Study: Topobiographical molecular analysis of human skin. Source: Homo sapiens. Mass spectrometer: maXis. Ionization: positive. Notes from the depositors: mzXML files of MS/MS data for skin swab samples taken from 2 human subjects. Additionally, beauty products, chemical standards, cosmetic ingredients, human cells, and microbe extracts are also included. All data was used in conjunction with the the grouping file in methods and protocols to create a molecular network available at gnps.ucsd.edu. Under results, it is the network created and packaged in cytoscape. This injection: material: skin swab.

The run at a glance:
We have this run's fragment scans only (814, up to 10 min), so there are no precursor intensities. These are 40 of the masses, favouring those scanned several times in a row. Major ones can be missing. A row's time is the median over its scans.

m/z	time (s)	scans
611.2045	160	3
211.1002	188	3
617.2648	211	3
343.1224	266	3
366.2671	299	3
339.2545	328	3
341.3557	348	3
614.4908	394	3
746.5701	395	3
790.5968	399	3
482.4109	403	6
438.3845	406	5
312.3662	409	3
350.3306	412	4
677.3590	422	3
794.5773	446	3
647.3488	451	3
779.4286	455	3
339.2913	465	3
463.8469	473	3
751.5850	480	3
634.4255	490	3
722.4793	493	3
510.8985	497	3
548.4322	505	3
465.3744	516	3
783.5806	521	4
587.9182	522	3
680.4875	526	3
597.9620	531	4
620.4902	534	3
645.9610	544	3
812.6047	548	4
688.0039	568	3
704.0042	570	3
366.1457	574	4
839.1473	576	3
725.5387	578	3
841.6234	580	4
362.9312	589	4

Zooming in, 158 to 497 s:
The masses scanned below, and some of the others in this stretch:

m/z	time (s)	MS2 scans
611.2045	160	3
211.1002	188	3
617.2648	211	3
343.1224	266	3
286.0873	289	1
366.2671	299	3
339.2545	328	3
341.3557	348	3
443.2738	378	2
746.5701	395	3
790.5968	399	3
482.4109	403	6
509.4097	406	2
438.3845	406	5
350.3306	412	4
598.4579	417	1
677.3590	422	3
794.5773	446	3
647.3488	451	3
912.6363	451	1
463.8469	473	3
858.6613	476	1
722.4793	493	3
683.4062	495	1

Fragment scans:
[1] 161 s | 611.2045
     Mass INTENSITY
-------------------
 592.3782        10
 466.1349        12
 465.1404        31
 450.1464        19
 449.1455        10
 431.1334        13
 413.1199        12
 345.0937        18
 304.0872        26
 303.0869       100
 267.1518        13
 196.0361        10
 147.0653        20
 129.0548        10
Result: Tentatively Neohesperidin, COc1ccc(C2CC(=O)c3c(O)cc(OC4OC(CO)C(O)C(O)C4OC4OC(C)C(O)C(O)C4O)cc3O2)cc1O or a related isomer (C28H34O15, [M+H]+).
Peak assignments:
129.0548 C6H9O3+
147.0653 C6H11O4+
345.0937 C18H17O7+
413.1199 C22H21O8+ loss of C6H14O7
431.1334 C22H23O9+ loss of C6H12O6
465.1404 C22H25O11+ loss of C6H10O4

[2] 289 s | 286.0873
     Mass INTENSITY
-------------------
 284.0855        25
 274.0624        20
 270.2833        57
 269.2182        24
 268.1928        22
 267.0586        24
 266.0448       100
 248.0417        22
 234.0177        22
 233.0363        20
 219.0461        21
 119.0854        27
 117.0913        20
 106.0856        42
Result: Ion formula probably C16H13FNO3+. A better scan would help confirm this. Much of the strong signal is not assigned to this ion.

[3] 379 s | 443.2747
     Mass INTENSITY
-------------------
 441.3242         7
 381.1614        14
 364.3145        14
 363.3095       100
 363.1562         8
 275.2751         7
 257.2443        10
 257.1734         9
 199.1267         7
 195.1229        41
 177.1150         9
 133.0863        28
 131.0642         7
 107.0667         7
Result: Tentatively CCCCCCCCCCCCOCCOCCOCCOCCOP(=O)(O)O or a related isomer (C20H43O8P, [M+H]+). A better scan would help confirm this.
Peak assignments:
133.0863 C6H13O3+
195.1229 C8H19O5+
257.2443 C16H33O2+ loss of C4H11O6P
363.3095 C20H43O5+ loss of HPO3

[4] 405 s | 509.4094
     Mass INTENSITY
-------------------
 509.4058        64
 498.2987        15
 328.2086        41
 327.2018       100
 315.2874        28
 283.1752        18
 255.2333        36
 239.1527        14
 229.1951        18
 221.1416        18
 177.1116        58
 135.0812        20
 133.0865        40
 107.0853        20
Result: Ion C27H57O8+, likely [M+H]+ of C27H56O8; structure open. A better scan would help confirm this.
Structure candidates for C27H56O8 [M+H]+, most likely first:
CCCCCCCCCCCCCOCCOCCOCCOCCOCCOCCOCCO (0.20)
CC(C)CCCCCCCCCCOCCOCCOCCOCCOCCOCCOCCO (0.08)
something else (0.72)
Peak assignments:
107.0853 C8H11+
135.0812 C9H11O+
229.1951 C17H25+
255.2333 C16H31O2+
283.1752 C12H27O7+
315.2874 C19H39O3+ loss of C8H18O5
327.2018 C14H31O8+ loss of C13H26
509.4058 C27H57O8+ (precursor)

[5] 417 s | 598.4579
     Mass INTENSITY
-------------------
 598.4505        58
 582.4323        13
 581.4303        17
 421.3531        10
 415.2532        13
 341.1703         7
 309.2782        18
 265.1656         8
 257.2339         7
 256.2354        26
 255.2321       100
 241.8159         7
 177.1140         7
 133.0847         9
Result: Tentatively CCCCCCCCCCCCCC(=O)OCCOCCOCCOCCOCCOCCOCCOCCO or a related isomer (C30H60O10, [M+NH4]+). A better scan would help confirm this.
Peak assignments:
133.0847 C6H13O3+
255.2321 C16H31O2+
309.2782 C20H37O2+
415.2532 C18H39O10+ loss of C12H25N
421.3531 C23H49O6+ loss of C7H15NO4
598.4505 C30H64NO10+ (precursor)

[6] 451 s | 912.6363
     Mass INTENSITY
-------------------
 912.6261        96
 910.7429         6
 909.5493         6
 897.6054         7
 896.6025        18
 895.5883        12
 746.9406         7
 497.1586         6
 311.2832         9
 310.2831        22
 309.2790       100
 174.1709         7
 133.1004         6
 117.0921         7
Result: Ion formula probably C48H92NNaO11P+. Another ion of the same compound would help confirm this.
Peak assignments:
117.0921 C6H13O2+
133.1004 C10H13+
309.2790 C20H37O2+
896.6025 C47H88NNaO11P+ loss of CH4
912.6261 C48H92NNaO11P+ (precursor)

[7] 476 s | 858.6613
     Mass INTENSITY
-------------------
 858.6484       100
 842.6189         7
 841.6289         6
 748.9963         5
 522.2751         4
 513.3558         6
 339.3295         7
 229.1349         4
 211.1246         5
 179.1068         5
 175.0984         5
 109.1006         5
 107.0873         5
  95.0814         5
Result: Ion formula probably C48H93NO9P+.

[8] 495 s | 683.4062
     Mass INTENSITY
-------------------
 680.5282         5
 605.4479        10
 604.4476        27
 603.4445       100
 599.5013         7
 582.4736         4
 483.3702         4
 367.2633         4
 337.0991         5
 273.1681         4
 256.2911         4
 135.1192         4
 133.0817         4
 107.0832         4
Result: Ion formula probably C31H64NaO12S+. A better scan would help confirm this.
Structure candidates for C31H64O12S [M+Na]+, most likely first:
CCCCCCCCCCCCCCCOCCOCCOCCOCCOCCOCCOCCOCCOS(=O)(=O)O (in silico) (0.12)
something else (0.88)
Peak assignments:
483.3702 C28H51O6+
603.4445 C31H64NaO9+ loss of SO3

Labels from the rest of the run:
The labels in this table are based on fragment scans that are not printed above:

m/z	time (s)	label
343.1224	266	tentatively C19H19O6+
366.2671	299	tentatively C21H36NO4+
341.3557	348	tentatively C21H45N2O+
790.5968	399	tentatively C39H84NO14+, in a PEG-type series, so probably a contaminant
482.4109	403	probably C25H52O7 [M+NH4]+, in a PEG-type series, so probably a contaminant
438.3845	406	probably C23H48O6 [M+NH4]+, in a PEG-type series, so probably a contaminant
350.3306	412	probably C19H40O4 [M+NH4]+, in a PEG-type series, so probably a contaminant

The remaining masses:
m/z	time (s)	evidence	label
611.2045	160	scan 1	tentatively Neohesperidin or an isomer, C28H34O15 [M+H]+
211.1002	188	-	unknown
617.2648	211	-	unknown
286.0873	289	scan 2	tentatively C16H13FNO3+ (the spectrum may be mixed)
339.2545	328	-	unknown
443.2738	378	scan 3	tentatively CCCCCCCCCCCCOCCOCCOCCOCCOP(=O)(O)O or an isomer, C20H43O8P [M+H]+, usually a lab contaminant
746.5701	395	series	likely an ethoxylated polymer, in a series with steps of C2H4O
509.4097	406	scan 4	probably C27H56O8 [M+H]+
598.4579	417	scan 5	tentatively CCCCCCCCCCCCCC(=O)OCCOCCOCCOCCOCCOCCOCCOCCO or an isomer, C30H60O10 [M+NH4]+, usually a lab contaminant
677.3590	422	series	likely an ethoxylated polymer, in a series with steps of C2H4O
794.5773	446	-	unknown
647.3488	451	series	likely an ethoxylated polymer, in a series with steps of C2H4O
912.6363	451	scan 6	tentatively C48H92NNaO11P+
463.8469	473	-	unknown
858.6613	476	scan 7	tentatively C48H93NO9P+
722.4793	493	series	likely an ethoxylated polymer, in a series with steps of C2H4O
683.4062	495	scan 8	tentatively C31H64NaO12S+